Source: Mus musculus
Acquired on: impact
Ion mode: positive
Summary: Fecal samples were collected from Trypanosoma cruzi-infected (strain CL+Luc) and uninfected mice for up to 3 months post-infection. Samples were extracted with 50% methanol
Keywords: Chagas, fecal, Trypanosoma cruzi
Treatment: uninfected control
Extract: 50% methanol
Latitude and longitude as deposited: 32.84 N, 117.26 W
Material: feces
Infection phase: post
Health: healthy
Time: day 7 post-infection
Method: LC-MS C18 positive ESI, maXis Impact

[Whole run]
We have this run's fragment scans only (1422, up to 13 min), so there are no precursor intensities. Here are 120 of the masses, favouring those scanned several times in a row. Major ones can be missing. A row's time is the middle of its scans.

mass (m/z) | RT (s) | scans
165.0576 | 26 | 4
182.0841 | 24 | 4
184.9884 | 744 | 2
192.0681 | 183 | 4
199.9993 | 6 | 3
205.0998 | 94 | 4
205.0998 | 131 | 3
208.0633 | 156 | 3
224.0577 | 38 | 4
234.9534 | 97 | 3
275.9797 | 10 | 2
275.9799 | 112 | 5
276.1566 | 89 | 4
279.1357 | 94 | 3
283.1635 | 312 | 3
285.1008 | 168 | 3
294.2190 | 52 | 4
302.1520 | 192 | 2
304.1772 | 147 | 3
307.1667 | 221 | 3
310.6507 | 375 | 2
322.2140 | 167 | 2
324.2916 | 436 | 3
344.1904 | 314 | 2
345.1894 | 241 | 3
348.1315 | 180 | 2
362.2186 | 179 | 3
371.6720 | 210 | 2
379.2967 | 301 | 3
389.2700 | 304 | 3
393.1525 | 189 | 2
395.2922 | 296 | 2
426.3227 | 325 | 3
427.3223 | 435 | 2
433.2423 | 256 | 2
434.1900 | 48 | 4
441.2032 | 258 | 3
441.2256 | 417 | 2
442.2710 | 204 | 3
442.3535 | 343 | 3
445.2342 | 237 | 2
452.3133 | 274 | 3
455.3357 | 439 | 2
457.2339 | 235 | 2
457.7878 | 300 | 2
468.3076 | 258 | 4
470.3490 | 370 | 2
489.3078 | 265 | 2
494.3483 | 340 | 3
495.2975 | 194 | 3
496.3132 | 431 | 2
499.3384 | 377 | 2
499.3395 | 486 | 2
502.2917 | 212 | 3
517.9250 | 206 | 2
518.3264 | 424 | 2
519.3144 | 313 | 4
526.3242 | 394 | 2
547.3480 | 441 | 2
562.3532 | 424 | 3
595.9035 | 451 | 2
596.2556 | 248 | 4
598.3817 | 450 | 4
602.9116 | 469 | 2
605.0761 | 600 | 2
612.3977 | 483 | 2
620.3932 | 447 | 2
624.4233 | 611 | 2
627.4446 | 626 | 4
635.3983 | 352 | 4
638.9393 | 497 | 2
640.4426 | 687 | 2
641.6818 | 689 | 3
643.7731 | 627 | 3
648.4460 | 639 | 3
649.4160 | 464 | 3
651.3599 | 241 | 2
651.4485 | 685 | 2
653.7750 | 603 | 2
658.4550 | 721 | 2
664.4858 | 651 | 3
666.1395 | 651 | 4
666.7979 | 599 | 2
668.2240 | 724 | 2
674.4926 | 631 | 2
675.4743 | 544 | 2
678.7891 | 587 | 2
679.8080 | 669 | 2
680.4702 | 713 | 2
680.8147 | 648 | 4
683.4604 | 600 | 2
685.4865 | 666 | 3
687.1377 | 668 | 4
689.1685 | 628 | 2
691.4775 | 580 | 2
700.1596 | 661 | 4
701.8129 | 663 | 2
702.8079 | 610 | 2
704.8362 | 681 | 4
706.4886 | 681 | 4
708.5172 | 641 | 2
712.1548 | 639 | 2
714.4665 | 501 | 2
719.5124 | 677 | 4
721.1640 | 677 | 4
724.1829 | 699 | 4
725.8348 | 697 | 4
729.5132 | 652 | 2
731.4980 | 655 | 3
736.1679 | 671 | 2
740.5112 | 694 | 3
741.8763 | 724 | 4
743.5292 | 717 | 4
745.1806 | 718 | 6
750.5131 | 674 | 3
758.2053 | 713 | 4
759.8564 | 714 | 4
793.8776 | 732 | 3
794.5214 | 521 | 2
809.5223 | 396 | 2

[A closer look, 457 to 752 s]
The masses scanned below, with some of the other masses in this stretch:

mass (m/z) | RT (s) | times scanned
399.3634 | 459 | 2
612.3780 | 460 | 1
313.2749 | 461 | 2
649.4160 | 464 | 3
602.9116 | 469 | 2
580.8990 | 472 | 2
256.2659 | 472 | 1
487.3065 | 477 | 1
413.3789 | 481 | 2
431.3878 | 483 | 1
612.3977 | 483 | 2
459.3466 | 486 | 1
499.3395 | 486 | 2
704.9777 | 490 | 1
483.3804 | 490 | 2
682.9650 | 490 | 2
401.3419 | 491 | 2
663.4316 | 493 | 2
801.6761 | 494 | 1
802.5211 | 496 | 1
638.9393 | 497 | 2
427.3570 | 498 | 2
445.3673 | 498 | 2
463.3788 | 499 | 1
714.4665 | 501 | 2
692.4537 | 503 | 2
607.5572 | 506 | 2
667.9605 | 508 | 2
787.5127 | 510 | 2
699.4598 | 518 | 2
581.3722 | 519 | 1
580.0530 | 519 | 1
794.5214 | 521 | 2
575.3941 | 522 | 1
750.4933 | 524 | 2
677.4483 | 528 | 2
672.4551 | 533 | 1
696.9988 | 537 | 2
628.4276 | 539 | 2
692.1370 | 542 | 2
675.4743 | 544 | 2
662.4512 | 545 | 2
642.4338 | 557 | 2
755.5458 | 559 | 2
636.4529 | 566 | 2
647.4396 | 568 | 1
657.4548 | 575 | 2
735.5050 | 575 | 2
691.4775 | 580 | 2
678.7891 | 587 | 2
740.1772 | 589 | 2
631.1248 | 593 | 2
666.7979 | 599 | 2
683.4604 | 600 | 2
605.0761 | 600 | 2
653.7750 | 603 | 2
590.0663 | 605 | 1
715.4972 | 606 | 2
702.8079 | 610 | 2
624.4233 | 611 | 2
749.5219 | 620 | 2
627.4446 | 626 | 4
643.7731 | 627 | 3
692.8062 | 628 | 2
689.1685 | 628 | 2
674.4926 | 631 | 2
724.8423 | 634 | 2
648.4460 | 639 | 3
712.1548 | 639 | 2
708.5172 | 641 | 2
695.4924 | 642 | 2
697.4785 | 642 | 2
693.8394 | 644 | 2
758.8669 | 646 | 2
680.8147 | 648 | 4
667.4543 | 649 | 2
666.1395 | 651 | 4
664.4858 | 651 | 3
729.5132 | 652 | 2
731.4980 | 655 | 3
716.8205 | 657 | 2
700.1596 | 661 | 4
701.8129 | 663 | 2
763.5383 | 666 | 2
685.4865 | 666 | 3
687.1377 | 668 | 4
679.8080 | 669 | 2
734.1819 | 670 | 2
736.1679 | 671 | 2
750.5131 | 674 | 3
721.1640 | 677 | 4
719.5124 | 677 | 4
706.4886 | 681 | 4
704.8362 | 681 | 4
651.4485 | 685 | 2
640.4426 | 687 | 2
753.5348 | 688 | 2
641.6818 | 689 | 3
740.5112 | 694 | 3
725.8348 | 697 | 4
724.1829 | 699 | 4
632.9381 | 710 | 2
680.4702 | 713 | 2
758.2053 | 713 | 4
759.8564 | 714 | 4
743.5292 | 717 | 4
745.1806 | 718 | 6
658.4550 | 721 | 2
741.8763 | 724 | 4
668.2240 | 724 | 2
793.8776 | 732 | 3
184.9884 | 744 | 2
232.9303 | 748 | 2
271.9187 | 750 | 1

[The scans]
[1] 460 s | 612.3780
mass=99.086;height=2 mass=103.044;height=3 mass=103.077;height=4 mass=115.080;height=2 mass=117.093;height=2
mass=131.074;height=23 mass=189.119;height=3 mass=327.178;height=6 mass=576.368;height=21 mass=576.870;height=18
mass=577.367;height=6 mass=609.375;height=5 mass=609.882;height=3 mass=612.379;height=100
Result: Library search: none. No confident formula.

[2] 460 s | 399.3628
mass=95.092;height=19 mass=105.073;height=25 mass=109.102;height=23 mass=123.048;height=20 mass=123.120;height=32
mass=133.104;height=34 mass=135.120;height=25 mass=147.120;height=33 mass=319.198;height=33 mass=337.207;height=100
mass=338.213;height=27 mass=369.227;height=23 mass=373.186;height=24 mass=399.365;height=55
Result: Best ion formula, uncertain: C28H47O+. This scan alone may not settle the call.

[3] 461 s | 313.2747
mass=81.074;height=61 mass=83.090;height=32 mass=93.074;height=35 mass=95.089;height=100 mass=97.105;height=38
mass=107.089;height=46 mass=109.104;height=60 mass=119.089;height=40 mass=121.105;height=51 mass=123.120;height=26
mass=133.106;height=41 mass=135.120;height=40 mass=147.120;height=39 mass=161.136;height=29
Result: Best ion formula, uncertain: C19H37O3+. Much of the strong signal is not assigned to this ion.

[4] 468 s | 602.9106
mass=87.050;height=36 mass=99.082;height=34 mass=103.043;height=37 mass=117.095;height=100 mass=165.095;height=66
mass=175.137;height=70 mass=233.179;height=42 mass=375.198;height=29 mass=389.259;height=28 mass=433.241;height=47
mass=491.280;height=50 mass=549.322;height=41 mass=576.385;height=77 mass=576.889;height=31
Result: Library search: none. No confident formula.

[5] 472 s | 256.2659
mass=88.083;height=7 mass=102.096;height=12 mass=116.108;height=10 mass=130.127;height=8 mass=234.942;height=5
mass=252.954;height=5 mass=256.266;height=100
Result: Best ion formula, uncertain: C16H34NO+. This scan alone may not settle the call.

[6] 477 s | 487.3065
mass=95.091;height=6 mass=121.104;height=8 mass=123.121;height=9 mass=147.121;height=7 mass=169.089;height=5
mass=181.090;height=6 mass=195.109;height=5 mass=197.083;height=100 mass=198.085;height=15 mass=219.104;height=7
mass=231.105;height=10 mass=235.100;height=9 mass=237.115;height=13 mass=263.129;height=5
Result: Composition C29H43O6+; not identified further. Likely class: Prenol lipids.
Peak formulas, by exact mass: 197.083: C10H13O4+; 219.104: C13H15O3+; 231.105: C14H15O3+; 235.100: C13H15O4+; 237.115: C13H17O4+; 263.129: C15H19O4+

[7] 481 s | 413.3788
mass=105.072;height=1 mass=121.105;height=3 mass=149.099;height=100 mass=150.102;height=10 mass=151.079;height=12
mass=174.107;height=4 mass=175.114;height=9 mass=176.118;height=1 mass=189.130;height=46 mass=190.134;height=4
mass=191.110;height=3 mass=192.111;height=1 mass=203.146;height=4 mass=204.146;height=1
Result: Best ion formula, uncertain: C29H49O+. This scan alone may not settle the call. Much of the strong signal is not assigned to this ion.

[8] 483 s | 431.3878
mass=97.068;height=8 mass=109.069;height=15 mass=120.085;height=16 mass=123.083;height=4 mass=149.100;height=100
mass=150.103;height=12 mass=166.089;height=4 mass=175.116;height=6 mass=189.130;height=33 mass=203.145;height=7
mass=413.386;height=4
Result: Best ion formula, uncertain: C29H51O2+. Another ion of the same compound would help confirm this. Much of the strong signal is not assigned to this ion.

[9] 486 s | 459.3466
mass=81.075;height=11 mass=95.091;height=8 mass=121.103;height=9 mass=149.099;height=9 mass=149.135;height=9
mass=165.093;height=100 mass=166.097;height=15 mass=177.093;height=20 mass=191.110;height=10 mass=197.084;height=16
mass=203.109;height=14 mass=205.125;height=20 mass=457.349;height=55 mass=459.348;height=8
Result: C29H47O4+; most likely C29H46O4 as [M+H]+. No structure assigned. Likely class: Prenol lipids. This scan alone may not settle the call.
Peak formulas, by exact mass: 121.103: C9H13+; 165.093: C10H13O2+; 177.093: C11H13O2+; 203.109: C13H15O2+; 205.125: C13H17O2+; 459.348: C29H47O4+ (precursor)

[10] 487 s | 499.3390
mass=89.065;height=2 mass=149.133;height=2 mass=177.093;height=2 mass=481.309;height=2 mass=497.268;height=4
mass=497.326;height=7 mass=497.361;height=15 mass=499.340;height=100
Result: C29H48NaO5+; most likely C29H48O5 as [M+Na]+. No structure assigned.

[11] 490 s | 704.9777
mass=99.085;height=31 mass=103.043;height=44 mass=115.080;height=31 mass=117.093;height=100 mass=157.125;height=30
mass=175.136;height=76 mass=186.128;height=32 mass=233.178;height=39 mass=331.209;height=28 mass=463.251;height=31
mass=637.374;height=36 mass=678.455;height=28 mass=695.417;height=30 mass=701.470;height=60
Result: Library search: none. No confident formula.

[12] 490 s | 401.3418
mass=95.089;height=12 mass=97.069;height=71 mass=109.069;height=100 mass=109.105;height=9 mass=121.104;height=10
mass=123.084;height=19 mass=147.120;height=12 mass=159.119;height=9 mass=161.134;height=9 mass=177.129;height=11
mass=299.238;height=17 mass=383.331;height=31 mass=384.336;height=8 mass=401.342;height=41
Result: C27H45O2+; most likely C27H44O2 as [M+H]+. No structure assigned. Much of the strong signal is not assigned to this ion.

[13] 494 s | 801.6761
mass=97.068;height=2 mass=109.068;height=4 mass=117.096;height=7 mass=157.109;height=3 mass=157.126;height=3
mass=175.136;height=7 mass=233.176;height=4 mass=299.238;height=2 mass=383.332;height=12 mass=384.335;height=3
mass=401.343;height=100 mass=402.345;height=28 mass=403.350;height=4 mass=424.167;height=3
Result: Appears at about the same time as scan 12, and together they fit one molecule, C27H44O2, as [M+H]+ there and [2M+H]+ here. That would make the ion C54H89O4+.
Peak formulas, by exact mass: 383.332: C27H43O+; 401.343: C27H45O2+

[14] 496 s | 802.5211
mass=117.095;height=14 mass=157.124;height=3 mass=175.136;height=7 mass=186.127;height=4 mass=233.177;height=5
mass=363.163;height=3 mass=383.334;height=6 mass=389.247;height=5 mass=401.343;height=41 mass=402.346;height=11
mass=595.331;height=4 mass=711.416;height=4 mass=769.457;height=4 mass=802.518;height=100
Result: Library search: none. No confident formula.

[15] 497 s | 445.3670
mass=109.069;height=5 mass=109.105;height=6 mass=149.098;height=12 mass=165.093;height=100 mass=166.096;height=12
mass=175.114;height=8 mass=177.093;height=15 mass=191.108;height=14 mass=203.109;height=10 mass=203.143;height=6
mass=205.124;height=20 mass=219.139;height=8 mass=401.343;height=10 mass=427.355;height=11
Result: Composition C29H49O3+; not identified further. Likely class: Prenol lipids.
Peak formulas, by exact mass: 149.098: C10H13O+; 165.093: C10H13O2+; 175.114: C12H15O+; 177.093: C11H13O2+; 191.108: C12H15O2+; 203.109: C13H15O2+; 205.124: C13H17O2+; 219.139: C14H19O2+; 401.343: C27H45O2+

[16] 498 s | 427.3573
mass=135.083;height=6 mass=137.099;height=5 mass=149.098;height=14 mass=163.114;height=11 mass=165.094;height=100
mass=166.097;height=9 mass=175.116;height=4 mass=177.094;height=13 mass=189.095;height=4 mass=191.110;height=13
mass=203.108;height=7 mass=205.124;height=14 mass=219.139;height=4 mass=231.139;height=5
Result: Best ion formula, uncertain: C29H47O2+. This scan alone may not settle the call.
Peak formulas, by exact mass: 135.083: C9H11O+; 149.098: C10H13O+; 163.114: C11H15O+; 165.094: C10H13O2+; 203.108: C13H15O2+; 205.124: C13H17O2+; 231.139: C15H19O2+

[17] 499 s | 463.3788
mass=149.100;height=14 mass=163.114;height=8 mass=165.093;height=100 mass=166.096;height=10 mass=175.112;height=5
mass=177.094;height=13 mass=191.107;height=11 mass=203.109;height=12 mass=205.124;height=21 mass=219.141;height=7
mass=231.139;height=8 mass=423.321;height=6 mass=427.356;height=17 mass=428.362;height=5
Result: Composition C29H51O4+; not identified further. Another ion of the same compound would help confirm this.
Peak formulas, by exact mass: 163.114: C11H15O+; 165.093: C10H13O2+; 203.109: C13H15O2+; 205.124: C13H17O2+; 219.141: C14H19O2+; 231.139: C15H19O2+

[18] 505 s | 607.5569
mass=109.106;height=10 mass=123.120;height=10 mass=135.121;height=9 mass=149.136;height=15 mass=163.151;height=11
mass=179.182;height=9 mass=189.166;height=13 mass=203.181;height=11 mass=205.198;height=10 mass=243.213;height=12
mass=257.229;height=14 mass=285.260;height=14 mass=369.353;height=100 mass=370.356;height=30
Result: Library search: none. Formula candidates: C41H71N2O+, score 0.19.

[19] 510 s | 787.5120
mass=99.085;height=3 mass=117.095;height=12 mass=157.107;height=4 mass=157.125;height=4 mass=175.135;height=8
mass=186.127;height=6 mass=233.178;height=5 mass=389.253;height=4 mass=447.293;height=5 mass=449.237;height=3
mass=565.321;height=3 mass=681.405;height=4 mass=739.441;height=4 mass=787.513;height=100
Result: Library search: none. No confident formula.

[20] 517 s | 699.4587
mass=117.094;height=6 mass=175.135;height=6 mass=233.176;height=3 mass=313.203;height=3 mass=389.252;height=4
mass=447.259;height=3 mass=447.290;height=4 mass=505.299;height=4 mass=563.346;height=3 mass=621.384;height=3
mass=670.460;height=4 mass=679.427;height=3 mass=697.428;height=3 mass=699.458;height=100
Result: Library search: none. No confident formula.

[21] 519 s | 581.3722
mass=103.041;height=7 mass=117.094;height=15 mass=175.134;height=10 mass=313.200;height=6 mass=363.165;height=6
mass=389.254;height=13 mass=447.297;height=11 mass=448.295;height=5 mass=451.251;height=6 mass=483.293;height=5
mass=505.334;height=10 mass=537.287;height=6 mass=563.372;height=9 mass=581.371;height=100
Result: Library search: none. No confident formula.

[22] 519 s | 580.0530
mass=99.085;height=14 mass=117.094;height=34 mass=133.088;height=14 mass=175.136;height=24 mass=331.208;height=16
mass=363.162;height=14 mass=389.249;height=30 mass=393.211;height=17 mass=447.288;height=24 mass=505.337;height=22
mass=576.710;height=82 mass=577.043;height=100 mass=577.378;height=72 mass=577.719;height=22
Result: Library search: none. No confident formula.

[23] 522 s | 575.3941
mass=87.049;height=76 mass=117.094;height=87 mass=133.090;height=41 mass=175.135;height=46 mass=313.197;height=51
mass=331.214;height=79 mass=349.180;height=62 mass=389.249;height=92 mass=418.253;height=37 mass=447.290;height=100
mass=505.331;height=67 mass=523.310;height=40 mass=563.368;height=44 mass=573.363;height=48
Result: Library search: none. No confident formula.

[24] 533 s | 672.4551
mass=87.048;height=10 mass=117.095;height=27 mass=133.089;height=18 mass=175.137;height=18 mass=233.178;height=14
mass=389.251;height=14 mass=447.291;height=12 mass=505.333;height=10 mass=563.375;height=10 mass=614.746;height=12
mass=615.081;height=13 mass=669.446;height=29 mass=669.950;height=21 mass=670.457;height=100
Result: Best ion formula, uncertain: C32H66NO13+. This spectrum alone may not be enough to confirm it. Much of the strong signal is not assigned to this ion.

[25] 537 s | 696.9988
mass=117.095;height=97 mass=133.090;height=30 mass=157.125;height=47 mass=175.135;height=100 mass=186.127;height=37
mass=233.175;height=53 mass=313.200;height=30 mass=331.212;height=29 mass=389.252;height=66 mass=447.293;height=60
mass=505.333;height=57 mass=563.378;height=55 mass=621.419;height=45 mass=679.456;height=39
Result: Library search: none. No confident formula.

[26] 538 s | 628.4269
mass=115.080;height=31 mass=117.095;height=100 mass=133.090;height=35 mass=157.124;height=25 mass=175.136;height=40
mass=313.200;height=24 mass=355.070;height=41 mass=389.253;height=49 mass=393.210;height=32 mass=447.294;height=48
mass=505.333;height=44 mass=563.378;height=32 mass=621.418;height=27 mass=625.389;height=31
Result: Reads as siloxane background ion. This scan alone may not settle the call.

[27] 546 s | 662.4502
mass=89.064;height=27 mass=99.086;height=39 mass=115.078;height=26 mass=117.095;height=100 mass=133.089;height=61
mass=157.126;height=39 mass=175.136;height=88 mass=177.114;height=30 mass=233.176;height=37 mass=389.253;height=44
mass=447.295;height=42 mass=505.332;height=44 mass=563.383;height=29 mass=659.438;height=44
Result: Best ion formula, uncertain: C34H64NO11+. This spectrum alone may not be enough to confirm it.

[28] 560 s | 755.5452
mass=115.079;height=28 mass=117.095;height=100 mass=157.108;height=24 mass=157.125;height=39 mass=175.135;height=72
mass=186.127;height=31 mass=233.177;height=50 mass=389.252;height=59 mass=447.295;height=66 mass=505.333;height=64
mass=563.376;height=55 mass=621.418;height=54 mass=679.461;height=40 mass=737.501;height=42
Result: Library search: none. No confident formula.

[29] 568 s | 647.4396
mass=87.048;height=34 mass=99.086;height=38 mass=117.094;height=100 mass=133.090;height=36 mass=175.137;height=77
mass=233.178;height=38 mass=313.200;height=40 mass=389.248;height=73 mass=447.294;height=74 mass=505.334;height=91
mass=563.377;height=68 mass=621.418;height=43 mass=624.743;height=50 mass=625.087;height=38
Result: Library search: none. No confident formula.

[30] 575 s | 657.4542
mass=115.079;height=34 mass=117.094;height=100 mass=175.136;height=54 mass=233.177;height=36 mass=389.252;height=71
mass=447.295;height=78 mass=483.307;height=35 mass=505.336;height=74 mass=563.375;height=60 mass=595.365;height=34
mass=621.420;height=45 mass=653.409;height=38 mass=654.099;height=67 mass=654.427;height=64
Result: Best ion formula, uncertain: C34H66NaO10+. This spectrum alone may not be enough to confirm it.

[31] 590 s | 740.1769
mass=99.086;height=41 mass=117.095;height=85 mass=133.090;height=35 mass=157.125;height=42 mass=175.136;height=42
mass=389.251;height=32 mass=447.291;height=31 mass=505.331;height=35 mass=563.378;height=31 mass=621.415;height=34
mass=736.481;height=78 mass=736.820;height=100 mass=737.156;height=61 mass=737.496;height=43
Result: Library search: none. No confident formula.

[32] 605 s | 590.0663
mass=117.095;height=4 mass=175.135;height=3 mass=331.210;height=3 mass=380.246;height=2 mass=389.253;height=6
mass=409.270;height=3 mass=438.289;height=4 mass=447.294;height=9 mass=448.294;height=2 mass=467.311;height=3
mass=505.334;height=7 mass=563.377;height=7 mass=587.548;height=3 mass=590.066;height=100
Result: Reads as inorganic or metal-containing ion. This scan alone may not settle the call.

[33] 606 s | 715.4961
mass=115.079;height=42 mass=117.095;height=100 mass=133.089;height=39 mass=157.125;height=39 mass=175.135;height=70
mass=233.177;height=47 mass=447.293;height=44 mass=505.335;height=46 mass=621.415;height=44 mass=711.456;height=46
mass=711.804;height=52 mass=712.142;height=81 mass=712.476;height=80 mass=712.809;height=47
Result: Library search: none. No confident formula.

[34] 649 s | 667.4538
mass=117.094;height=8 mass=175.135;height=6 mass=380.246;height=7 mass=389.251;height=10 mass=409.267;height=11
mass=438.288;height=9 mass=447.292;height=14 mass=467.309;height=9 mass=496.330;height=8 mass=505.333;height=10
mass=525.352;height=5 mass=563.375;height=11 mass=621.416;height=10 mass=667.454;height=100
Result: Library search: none. No confident formula. Mass differences fit C2H6O to 621.416.

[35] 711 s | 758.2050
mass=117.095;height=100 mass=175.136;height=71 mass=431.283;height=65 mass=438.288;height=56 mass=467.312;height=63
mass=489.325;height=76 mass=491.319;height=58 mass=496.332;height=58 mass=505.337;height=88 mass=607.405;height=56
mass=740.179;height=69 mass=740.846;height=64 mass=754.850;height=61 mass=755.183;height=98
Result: Ion C33H41BrF3KN7O3+; neutral C33H41BrF3N7O3, RDBE 15; structure open.
Peak formulas, by exact mass: 496.332: C29H40F2N5+; 740.179: C33H37BrF3KN6O3+•

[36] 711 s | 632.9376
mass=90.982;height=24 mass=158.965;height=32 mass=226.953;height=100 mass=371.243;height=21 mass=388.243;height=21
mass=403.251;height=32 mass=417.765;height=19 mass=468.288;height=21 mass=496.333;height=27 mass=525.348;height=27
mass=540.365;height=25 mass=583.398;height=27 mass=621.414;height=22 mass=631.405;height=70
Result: Reads as inorganic or metal-containing ion. This scan alone may not settle the call.

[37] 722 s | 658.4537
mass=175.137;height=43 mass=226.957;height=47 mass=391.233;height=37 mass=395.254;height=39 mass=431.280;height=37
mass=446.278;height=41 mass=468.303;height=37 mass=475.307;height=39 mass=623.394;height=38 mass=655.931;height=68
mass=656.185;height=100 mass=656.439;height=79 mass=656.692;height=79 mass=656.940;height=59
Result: Best ion formula, uncertain: C35H64NO10+. Much of the strong signal is not assigned to this ion.

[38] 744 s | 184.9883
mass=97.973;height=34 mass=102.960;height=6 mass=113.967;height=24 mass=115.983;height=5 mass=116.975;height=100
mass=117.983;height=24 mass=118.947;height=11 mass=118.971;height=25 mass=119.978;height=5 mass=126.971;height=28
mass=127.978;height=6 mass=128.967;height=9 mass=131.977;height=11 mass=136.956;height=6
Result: Reads as inorganic or metal-containing ion.

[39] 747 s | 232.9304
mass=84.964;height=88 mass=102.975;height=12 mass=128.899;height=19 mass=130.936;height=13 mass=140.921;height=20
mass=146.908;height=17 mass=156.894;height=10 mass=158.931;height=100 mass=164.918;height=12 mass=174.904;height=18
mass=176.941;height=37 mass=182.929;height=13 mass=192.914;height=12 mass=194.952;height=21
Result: Reads as inorganic or metal-containing ion.

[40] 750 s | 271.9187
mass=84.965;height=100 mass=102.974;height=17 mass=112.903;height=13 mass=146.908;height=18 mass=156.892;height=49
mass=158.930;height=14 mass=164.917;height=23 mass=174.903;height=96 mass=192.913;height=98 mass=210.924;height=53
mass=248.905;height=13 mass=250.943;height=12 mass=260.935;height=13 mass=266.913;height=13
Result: Reads as inorganic or metal-containing ion.

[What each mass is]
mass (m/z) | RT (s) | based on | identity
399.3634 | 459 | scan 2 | tentatively C28H47O+
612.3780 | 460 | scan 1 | unknown
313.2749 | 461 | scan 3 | tentatively C19H37O3+ (the spectrum may be mixed)
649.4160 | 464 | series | likely a PEG-type polymer or detergent, one of a series with steps of C2H4O
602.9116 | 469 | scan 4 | unknown
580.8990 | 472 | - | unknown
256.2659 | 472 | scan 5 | tentatively C16H34NO+
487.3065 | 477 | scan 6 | C29H43O6+
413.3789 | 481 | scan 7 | tentatively C29H49O+ (the spectrum may be mixed)
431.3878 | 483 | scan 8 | tentatively C29H51O2+ (the spectrum may be mixed)
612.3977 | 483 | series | likely a PEG-type polymer or detergent, one of a series with steps of C2H4O
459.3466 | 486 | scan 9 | probably C29H46O4 [M+H]+
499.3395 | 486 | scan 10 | probably C29H48O5 [M+Na]+
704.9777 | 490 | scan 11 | unknown
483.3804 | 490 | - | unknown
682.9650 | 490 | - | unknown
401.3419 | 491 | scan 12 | probably C27H44O2 [M+H]+ (the spectrum may be mixed)
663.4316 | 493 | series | likely a PEG-type polymer or detergent, one of a series with steps of C2H4O
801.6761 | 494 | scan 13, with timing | probably [2M+H]+ of the molecule that gives 401.3419 (C27H44O2)
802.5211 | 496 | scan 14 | unknown
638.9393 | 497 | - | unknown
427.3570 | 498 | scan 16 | tentatively C29H47O2+
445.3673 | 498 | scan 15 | C29H49O3+
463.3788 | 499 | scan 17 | probably C29H51O4+
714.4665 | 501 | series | likely a PEG-type polymer or detergent, one of a series with steps of C2H4O
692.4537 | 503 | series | likely a PEG-type polymer or detergent, one of a series with steps of C2H4O
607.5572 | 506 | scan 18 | unknown
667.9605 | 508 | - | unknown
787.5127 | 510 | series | likely a PEG-type polymer or detergent, one of a series with steps of C2H4O
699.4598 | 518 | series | likely a PEG-type polymer or detergent, one of a series with steps of C2H4O
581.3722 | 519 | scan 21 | unknown
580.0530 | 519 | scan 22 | unknown
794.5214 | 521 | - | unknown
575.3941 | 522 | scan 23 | unknown
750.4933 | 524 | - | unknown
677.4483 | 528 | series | likely a PEG-type polymer or detergent, one of a series with steps of C2H4O
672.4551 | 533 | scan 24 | tentatively C32H66NO13+ (the spectrum may be mixed)
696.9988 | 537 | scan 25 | unknown
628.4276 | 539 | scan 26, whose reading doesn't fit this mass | unknown
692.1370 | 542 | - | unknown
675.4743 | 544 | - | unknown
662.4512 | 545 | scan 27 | tentatively C34H64NO11+
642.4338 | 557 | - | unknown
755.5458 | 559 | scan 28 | unknown
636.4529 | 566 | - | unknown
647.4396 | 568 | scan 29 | unknown
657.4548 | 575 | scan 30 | tentatively C34H66NaO10+, in a PEG-type series, so probably a contaminant
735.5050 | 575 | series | likely a PEG-type polymer or detergent, one of a series with steps of C2H4O
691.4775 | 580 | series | likely a PEG-type polymer or detergent, one of a series with steps of C2H4O
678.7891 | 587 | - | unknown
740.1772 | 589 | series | likely a PEG-type polymer or detergent, one of a series with steps of C2H4O
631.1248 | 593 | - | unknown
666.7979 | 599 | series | likely a PEG-type polymer or detergent, one of a series with steps of C2H4O
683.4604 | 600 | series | likely a PEG-type polymer or detergent, one of a series with steps of C2H4O
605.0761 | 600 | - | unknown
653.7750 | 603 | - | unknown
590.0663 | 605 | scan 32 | probably an inorganic or metal-containing ion
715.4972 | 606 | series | likely a PEG-type polymer or detergent, one of a series with steps of C2H4O
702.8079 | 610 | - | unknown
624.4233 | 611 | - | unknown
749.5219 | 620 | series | likely a PEG-type polymer or detergent, one of a series with steps of C2H4O
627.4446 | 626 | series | likely a PEG-type polymer or detergent, one of a series with steps of C2H4O
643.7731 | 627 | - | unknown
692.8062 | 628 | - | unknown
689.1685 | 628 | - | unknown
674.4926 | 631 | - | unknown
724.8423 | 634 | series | likely a PEG-type polymer or detergent, one of a series with steps of C2H4O
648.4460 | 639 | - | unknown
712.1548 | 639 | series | likely a PEG-type polymer or detergent, one of a series with steps of C2H4O
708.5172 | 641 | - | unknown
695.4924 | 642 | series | likely a PEG-type polymer or detergent, one of a series with steps of C2H4O
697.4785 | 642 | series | likely a PEG-type polymer or detergent, one of a series with steps of C2H4O
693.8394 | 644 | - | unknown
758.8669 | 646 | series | likely a PEG-type polymer or detergent, one of a series with steps of C2H4O
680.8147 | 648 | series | likely a PEG-type polymer or detergent, one of a series with steps of C2H4O
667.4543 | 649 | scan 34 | unknown
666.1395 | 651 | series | likely a PEG-type polymer or detergent, one of a series with steps of C2H4O
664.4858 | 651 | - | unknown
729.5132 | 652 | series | likely a PEG-type polymer or detergent, one of a series with steps of C2H4O
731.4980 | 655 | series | likely a PEG-type polymer or detergent, one of a series with steps of C2H4O
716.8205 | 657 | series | likely a PEG-type polymer or detergent, one of a series with steps of C2H4O
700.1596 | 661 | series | likely a PEG-type polymer or detergent, one of a series with steps of C2H4O
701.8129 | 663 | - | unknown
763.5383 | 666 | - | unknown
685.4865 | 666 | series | likely a PEG-type polymer or detergent, one of a series with steps of C2H4O
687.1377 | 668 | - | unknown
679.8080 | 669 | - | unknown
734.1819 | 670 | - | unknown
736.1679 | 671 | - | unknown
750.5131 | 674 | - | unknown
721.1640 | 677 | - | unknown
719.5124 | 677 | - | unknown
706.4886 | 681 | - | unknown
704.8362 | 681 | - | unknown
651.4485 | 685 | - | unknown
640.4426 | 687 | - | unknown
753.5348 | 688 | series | likely a PEG-type polymer or detergent, one of a series with steps of C2H4O
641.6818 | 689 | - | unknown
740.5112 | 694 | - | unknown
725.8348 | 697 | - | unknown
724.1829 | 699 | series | likely a PEG-type polymer or detergent, one of a series with steps of C2H4O
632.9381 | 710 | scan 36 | probably an inorganic or metal-containing ion
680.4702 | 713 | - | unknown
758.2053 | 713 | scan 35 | C33H41BrF3KN7O3+
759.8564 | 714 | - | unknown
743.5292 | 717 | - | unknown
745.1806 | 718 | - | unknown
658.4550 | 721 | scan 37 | tentatively C35H64NO10+ (the spectrum may be mixed)
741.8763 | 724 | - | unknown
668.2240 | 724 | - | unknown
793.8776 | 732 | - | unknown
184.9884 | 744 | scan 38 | probably an inorganic or metal-containing ion
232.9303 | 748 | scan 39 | probably an inorganic or metal-containing ion
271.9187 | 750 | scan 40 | probably an inorganic or metal-containing ion

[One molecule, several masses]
- At 491 s, 2 masses probably come from one molecule, C27H44O2: 401.3419 [M+H]+ and 801.6761 [2M+H]+.